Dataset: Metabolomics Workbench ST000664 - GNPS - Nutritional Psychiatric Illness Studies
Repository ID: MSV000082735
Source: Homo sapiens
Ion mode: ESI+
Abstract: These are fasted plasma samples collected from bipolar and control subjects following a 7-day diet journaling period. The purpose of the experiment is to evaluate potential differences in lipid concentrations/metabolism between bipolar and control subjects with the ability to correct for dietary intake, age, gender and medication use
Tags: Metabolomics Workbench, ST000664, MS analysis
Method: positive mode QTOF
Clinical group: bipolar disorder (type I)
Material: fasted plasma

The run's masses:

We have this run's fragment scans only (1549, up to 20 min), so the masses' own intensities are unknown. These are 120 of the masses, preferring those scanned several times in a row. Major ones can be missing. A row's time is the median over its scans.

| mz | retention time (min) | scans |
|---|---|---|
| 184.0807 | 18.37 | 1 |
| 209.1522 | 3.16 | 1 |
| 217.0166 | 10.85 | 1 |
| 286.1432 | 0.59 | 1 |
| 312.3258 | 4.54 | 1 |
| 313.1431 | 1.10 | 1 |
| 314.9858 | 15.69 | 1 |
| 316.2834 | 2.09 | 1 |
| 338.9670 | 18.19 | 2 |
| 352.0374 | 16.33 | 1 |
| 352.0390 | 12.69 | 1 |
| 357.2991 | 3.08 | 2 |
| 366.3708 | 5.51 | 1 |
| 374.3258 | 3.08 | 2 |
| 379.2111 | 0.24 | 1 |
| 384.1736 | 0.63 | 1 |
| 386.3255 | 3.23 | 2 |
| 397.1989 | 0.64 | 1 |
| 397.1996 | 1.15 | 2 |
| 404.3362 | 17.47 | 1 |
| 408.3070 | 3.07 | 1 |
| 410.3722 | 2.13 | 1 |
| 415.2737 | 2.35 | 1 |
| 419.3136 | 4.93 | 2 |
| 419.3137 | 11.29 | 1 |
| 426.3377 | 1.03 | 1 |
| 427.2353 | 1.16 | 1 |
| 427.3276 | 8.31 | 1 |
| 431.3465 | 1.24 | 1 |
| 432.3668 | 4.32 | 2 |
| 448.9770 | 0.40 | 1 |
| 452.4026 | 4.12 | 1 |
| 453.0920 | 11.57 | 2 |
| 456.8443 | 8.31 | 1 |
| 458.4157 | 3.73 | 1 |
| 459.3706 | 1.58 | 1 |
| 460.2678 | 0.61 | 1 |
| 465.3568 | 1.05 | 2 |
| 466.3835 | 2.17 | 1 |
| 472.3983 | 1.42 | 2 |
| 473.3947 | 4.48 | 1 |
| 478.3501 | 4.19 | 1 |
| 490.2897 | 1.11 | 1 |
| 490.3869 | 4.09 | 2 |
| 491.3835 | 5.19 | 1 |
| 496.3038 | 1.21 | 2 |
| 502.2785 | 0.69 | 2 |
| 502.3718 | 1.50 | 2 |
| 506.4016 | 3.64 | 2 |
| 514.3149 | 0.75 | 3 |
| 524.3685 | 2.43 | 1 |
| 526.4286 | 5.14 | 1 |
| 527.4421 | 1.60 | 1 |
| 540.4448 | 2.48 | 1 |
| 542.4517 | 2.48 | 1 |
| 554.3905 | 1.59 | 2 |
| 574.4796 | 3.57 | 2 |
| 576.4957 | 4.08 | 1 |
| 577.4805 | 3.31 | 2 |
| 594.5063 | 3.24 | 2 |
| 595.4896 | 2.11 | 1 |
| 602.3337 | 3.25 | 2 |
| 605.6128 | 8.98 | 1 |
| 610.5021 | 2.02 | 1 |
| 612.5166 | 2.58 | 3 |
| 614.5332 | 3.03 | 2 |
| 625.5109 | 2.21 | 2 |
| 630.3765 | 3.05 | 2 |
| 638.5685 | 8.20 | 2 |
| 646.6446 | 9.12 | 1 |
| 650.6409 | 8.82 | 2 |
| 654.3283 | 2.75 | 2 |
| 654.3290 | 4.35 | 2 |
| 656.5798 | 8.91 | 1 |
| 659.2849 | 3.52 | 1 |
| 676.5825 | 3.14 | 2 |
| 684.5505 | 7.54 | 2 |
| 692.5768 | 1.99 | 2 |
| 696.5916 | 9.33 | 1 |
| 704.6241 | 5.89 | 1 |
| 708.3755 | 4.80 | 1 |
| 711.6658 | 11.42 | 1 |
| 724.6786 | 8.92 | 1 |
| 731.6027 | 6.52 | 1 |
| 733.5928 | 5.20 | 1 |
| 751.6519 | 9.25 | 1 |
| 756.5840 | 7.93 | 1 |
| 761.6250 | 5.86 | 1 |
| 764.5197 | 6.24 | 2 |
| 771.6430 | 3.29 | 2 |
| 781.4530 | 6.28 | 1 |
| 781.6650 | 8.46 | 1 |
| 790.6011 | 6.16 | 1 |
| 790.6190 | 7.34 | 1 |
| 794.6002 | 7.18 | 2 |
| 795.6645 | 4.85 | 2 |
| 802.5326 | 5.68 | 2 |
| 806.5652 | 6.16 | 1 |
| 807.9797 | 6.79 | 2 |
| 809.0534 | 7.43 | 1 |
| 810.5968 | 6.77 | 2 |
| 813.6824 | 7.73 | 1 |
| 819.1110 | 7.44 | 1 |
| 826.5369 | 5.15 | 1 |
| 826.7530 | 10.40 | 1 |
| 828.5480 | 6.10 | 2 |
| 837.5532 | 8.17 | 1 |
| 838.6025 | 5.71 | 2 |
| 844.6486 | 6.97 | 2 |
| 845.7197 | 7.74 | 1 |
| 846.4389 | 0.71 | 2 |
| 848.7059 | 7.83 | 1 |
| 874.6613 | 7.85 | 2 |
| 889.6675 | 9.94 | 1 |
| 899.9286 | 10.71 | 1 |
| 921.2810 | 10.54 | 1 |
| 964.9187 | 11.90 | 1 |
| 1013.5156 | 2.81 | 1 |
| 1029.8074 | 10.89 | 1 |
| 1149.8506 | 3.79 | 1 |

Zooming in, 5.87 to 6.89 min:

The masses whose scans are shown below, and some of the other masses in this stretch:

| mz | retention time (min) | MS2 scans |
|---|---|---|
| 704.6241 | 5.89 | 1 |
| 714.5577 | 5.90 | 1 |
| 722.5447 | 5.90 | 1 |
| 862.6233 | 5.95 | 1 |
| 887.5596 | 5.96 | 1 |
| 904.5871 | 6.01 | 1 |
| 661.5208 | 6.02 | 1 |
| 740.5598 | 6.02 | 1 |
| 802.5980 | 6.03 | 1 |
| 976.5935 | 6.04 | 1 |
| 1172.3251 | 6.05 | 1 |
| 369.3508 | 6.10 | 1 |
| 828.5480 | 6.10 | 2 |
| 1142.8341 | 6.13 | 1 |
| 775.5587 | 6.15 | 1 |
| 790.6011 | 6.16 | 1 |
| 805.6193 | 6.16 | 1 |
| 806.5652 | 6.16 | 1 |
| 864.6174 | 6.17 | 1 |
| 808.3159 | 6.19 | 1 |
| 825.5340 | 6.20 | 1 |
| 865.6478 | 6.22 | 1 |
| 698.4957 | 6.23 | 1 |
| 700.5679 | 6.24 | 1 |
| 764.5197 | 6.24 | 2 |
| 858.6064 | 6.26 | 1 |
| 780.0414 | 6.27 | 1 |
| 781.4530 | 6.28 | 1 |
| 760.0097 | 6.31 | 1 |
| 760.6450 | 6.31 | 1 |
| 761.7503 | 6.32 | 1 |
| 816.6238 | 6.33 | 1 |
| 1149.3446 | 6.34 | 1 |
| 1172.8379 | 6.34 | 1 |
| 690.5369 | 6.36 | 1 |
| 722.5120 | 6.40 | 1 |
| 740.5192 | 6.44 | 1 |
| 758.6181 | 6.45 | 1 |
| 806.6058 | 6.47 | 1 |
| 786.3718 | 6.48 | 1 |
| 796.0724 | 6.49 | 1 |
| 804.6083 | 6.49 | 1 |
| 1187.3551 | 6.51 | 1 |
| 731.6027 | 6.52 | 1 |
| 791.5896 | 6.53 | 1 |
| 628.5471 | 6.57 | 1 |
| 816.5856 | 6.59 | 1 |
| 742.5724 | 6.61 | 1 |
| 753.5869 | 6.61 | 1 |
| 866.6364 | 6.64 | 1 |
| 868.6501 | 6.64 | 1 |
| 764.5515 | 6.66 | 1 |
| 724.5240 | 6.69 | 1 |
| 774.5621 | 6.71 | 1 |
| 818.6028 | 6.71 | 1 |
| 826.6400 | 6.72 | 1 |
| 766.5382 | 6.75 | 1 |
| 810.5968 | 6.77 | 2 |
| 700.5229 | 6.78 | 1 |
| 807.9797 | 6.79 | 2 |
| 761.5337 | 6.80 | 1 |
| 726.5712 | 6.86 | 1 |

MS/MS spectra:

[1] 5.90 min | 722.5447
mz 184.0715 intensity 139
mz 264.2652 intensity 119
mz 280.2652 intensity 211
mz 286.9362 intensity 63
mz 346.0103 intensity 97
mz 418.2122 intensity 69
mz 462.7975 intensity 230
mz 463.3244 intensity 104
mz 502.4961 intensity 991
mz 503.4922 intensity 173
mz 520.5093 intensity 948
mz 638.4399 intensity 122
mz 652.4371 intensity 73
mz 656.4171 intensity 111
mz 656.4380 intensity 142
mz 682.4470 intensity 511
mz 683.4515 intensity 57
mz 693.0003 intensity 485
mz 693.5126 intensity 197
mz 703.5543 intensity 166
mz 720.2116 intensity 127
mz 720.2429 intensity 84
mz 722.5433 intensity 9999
Composition C40H78NNaO6P+; not identified further. This ion alone may not settle the call. (p = 0.92).
Peak assignments:
  264.2652 C16H35NNa+
  280.2652 C18H34NO+
  722.5433 precursor

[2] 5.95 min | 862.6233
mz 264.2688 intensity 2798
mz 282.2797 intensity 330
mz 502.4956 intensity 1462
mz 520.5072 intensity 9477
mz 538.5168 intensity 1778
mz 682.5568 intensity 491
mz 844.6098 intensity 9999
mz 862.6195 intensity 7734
A weak lead: Hex2Cer 34:1;O2, C46H87NO13, [M+H]+. (p = 0.67).
Peak assignments:
  264.2688 C18H34N+
  502.4956 C34H64NO+
  520.5072 C34H66NO2+
  538.5168 C34H68NO3+
  682.5568 C40H76NO7+ (C6H12O6 lost)
  844.6098 C46H86NO12+ (H2O lost)
  862.6195 precursor

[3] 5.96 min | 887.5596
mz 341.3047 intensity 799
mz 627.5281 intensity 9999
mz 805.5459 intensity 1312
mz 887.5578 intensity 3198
A weak lead: PI 38:4, C47H83O13P, [M+H]+. (p = 0.60).
Peak assignments:
  341.3047 C21H41O3+
  887.5578 precursor

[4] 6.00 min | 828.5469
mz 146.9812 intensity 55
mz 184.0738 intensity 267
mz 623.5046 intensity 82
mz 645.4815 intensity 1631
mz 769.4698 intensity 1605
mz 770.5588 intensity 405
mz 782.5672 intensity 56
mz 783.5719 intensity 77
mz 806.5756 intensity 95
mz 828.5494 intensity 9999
Likely formula C46H80NO8P ([M+Na]+, ion C46H80NNaO8P+).

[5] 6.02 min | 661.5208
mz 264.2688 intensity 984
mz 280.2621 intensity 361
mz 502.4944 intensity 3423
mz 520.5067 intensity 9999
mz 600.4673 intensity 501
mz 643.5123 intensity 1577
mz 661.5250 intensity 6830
Probably PE-Cer 34:1;O2, C36H73N2O6P, as [M+H]+. (p = 0.73).
Peak assignments:
  264.2688 C18H34N+
  520.5067 C34H66NO2+ (C2H8NO4P lost)
  661.5250 precursor

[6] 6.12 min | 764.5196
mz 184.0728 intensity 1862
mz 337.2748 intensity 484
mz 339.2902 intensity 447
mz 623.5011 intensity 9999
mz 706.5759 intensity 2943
Composition C43H75NO8P+; not identified further.

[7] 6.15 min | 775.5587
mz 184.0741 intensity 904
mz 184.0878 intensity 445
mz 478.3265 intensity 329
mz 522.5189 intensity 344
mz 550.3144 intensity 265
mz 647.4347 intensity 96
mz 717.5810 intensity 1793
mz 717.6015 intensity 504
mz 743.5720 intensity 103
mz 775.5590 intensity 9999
Ion formula probably C41H80N2O9P+.

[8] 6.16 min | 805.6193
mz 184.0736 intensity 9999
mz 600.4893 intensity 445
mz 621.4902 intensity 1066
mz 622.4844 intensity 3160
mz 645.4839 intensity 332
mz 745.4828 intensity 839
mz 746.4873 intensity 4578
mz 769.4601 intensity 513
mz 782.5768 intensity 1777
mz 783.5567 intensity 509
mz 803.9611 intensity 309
Ion formula probably C45H87N2NaO6P+. This ion alone may not settle the call. (p = 0.50)

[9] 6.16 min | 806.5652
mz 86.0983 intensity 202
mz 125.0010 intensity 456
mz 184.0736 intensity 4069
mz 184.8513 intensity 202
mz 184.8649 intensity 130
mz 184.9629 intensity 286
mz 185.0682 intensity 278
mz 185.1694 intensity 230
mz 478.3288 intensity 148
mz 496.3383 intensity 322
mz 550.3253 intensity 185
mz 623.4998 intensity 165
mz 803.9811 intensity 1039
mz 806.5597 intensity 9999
Appears at about the same time as scan 4, and the two masses fit one molecule, C46H80NO8P, as [M+Na]+ there and [M+H]+ here. Fragments are those of a phosphatidylcholine. Mass fits PC 38:6, C46H80NO8P, as [M+H]+. Sum composition; the individual chains are not resolved.
Peak assignments:
  125.0010 C2H6O4P+
  184.0736 C5H15NO4P+
  496.3383 C24H51NO7P+
  550.3253 C30H49NO6P+

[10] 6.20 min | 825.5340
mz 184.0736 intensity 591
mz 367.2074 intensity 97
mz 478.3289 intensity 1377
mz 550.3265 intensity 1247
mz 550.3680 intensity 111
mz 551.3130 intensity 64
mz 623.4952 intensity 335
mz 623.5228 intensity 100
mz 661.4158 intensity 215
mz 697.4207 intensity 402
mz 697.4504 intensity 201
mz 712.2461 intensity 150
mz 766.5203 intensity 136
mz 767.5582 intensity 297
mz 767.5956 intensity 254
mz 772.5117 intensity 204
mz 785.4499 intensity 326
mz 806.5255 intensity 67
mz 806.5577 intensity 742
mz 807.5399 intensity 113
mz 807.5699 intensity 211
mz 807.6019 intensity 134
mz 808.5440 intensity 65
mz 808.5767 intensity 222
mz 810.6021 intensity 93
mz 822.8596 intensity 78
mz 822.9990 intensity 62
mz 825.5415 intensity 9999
A weak lead: PS 38:6, C44H74NO10P, [M+NH4]+. A better scan would help confirm this. (p = 0.67).
Peak assignments:
  184.0736 C5H15NO4P+
  478.3289 C24H49NO6P+
  550.3680 C31H53NO5P+
  661.4158 C33H62N2O9P+ (C11H16O lost)
  697.4504 C37H66N2O8P+ (C7H12O2 lost)
  772.5117 C41H75NO10P+ (C3H3N lost)
  825.5415 precursor

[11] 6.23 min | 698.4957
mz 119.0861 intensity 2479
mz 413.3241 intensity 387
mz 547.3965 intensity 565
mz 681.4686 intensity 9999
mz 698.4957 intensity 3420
Ion formula probably C42H68NO7+. (p = 0.58).
Peak assignments:
  119.0861 C9H11+
  547.3965 C33H55O6+ (C9H13NO lost)
  681.4686 C42H65O7+ (NH3 lost)
  698.4957 precursor
Chance of each structure for C42H64O7 [M+NH4]+:
  0.14 CCCCCCCCCCCCCCCCCC(=O)OCC(O)C1OC(c2ccc(C)c(C)c2)OC2COC(c3ccc(C)c(C)c3)OC21
  0.86 other

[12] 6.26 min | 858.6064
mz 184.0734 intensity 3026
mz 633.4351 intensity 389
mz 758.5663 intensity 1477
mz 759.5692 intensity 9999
Likely formula C50H84NO8P ([M+H]+, ion C50H85NO8P+). (p = 0.90).
Peak assignments:
  184.0734 C5H15NO4P+
  759.5692 C46H80O6P+ (C4H5NO2 lost)

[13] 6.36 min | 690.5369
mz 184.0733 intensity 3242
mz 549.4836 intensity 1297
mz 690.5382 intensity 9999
Level 3: PC O-30:1 | C38H76NO7P | [M+H]+. Only the total of carbons and double bonds is known.
Peak assignments:
  184.0733 C5H15NO4P+
  690.5382 precursor

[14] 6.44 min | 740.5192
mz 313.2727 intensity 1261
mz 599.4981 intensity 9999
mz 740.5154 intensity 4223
Lipid: PE 36:4 (C41H74NO8P, [M+H]+).
Peak assignments:
  313.2727 C19H37O3+
  740.5154 precursor

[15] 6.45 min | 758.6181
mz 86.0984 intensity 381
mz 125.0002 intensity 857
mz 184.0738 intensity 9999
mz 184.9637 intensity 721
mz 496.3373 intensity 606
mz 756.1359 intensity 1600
Likely formula C42H81N2O6P ([M+NH4]+, ion C42H85N3O6P+). (p = 0.81).
Peak assignments:
  125.0002 C2H6O4P+
  184.0738 C5H15NO4P+

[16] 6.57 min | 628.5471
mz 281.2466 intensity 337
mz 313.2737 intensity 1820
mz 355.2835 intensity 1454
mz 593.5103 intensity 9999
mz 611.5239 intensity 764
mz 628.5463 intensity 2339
Ion formula probably C37H74NO6+.
Peak assignments:
  313.2737 C19H37O3+
  355.2835 C21H39O4+
  593.5103 C37H69O5+ (H2O + NH3 lost)
  611.5239 C37H71O6+ (NH3 lost)
  628.5463 precursor

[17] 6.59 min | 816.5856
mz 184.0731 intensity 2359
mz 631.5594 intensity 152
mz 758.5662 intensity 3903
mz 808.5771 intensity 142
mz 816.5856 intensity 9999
Lipid: PC O-40:8 (C48H82NO7P, [M+H]+).
Peak assignments:
  184.0731 C5H15NO4P+
  758.5662 C46H79O6P+•
  816.5856 precursor

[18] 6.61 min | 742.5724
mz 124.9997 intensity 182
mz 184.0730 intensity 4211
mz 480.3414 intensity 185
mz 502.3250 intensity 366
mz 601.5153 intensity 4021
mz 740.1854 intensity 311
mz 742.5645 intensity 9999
Lipid: PC O-34:3 (C42H80NO7P, [M+H]+). Sum composition; the individual chains are not resolved.
Peak assignments:
  124.9997 C2H6O4P+
  184.0730 C5H15NO4P+
  480.3414 C24H51NO6P+

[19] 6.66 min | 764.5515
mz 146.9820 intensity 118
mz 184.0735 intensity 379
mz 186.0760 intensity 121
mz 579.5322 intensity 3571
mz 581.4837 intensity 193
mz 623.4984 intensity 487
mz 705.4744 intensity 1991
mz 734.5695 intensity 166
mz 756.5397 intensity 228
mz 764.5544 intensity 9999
Appears at about the same time as scan 18, and together they fit one molecule, C42H80NO7P, as [M+H]+ there and [M+Na]+ here. Probably PC O-34:3, C42H80NO7P, as [M+Na]+. This ion alone may not settle the call. (p = 0.88)

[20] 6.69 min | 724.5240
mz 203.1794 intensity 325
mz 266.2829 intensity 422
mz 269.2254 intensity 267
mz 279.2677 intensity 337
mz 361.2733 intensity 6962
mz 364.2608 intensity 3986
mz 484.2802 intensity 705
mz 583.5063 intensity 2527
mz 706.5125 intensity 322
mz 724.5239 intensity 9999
A weak lead: PE O-36:5, C41H74NO7P, [M+H]+. (p = 0.59).
Peak assignments:
  203.1794 C15H23+
  266.2829 C18H36N+
  279.2677 C19H35O+
  361.2733 C23H37O3+
  484.2802 C25H43NO6P+
  583.5063 C39H67O3+ (C2H8NO4P lost)
  706.5125 C41H73NO6P+ (H2O lost)
  724.5239 precursor

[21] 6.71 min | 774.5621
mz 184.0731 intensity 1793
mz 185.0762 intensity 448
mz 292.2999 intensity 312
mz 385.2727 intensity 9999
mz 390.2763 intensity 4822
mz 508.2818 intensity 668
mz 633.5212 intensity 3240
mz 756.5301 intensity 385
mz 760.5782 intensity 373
A weak lead: PS O-36:2, C42H80NO9P, [M+H]+. (p = 0.65).
Peak assignments:
  184.0731 C5H15NO4P+
  633.5212 C36H74O6P+ (C6H7NO3 lost)

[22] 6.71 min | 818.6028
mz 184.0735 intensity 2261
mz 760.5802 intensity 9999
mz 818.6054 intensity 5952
A weak lead: PC O-40:7, C48H84NO7P, [M+H]+. (p = 0.70).
Peak assignments:
  184.0735 C5H15NO4P+
  760.5802 C46H81O6P+•
  818.6054 precursor

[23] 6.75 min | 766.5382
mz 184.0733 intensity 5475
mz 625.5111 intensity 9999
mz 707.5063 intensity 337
Composition C43H77NO8P+; not identified further. (p = 1.00). Likely class: Glycerophospholipids.
Peak assignments:
  184.0733 C5H15NO4P+

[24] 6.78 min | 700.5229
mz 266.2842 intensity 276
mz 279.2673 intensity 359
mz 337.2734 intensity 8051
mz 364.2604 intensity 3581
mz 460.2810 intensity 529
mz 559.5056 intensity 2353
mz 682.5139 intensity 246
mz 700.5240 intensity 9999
A weak lead: PE O-34:3, C39H74NO7P, [M+H]+. (p = 0.58).
Peak assignments:
  279.2673 C19H35O+
  337.2734 C21H37O3+
  364.2604 C18H39NO4P+
  460.2810 C23H43NO6P+
  559.5056 C37H67O3+ (C2H8NO4P lost)
  700.5240 precursor

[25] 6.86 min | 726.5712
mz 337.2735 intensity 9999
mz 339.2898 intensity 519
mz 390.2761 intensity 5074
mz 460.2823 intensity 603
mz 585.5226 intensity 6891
Ranked ion formulas (unconfirmed): C42H81NO6P+, score 0.15.

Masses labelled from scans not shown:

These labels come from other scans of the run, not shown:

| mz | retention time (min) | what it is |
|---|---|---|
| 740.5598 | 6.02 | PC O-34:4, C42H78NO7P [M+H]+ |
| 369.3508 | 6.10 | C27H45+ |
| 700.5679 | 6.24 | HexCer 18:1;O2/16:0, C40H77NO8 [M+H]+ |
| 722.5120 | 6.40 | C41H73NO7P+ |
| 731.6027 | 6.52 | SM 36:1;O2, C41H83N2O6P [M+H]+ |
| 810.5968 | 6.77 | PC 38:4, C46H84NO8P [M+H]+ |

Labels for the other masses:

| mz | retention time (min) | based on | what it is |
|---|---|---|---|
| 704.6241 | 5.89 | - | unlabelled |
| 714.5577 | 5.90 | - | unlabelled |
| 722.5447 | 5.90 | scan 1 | probably C40H78NNaO6P+ |
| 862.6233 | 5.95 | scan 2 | tentatively Hex2Cer 34:1;O2, C46H87NO13 [M+H]+ |
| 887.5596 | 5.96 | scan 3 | tentatively PI 38:4, C47H83O13P [M+H]+ |
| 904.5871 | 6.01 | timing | probably [M+NH4]+ of the molecule that gives 887.5596 (tentatively PI 38:4) |
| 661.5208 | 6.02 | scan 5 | likely PE-Cer 34:1;O2, C36H73N2O6P [M+H]+ |
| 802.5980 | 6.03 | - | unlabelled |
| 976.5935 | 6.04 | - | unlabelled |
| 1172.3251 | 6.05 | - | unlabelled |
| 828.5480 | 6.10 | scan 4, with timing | probably [M+Na]+ of the molecule that gives 806.5652 (PC 38:6) |
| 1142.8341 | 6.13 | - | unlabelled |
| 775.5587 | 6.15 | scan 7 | tentatively C41H80N2O9P+ |
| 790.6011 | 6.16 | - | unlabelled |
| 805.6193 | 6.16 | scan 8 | tentatively C45H87N2NaO6P+ |
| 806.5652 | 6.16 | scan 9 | PC 38:6, C46H80NO8P [M+H]+ |
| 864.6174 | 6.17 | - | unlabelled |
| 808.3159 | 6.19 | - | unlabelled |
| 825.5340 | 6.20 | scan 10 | tentatively PS 38:6, C44H74NO10P [M+NH4]+ |
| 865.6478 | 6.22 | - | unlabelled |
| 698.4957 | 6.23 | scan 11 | tentatively C42H68NO7+ |
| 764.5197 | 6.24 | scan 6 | probably C43H75NO8P+ |
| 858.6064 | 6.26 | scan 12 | probably C50H84NO8P [M+H]+ |
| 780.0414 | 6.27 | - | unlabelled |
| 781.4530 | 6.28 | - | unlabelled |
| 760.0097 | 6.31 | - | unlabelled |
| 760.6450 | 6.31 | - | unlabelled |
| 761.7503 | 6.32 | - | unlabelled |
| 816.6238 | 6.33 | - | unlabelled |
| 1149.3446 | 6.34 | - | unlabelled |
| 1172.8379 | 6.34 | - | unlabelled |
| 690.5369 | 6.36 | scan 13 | PC O-30:1, C38H76NO7P [M+H]+ |
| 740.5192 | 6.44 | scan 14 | PE 36:4, C41H74NO8P [M+H]+ |
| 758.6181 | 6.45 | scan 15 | probably C42H81N2O6P [M+NH4]+ |
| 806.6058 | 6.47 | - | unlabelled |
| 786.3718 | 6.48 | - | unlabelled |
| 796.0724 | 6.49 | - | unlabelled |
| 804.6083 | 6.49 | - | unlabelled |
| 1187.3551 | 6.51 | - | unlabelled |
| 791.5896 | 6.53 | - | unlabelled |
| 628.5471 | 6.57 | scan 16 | tentatively C37H74NO6+ |
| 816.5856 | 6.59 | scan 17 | PC O-40:8, C48H82NO7P [M+H]+ |
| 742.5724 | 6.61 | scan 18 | PC O-34:3, C42H80NO7P [M+H]+ |
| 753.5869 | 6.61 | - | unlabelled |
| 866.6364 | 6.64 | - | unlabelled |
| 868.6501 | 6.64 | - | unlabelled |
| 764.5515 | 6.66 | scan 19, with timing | probably [M+Na]+ of the molecule that gives 742.5724 (PC O-34:3) |
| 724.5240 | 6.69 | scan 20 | tentatively PE O-36:5, C41H74NO7P [M+H]+ |
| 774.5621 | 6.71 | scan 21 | tentatively PS O-36:2, C42H80NO9P [M+H]+ |
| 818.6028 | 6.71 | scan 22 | tentatively PC O-40:7, C48H84NO7P [M+H]+ |
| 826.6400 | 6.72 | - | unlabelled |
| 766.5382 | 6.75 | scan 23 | C43H77NO8P+ |
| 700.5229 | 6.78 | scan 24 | tentatively PE O-34:3, C39H74NO7P [M+H]+ |
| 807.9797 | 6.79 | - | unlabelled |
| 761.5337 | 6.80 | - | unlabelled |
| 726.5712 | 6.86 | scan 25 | unlabelled |

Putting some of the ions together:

- At 5.96 min, 2 masses probably come from one molecule, tentatively PI 38:4 (C47H83O13P): 887.5596 [M+H]+ and 904.5871 [M+NH4]+.
- At 6.16 min, 2 masses probably come from one molecule, PC 38:6 (C46H80NO8P): 806.5652 [M+H]+ and 828.5480 [M+Na]+.
- At 6.61 min, 2 masses probably come from one molecule, PC O-34:3 (C42H80NO7P): 742.5724 [M+H]+ and 764.5515 [M+Na]+.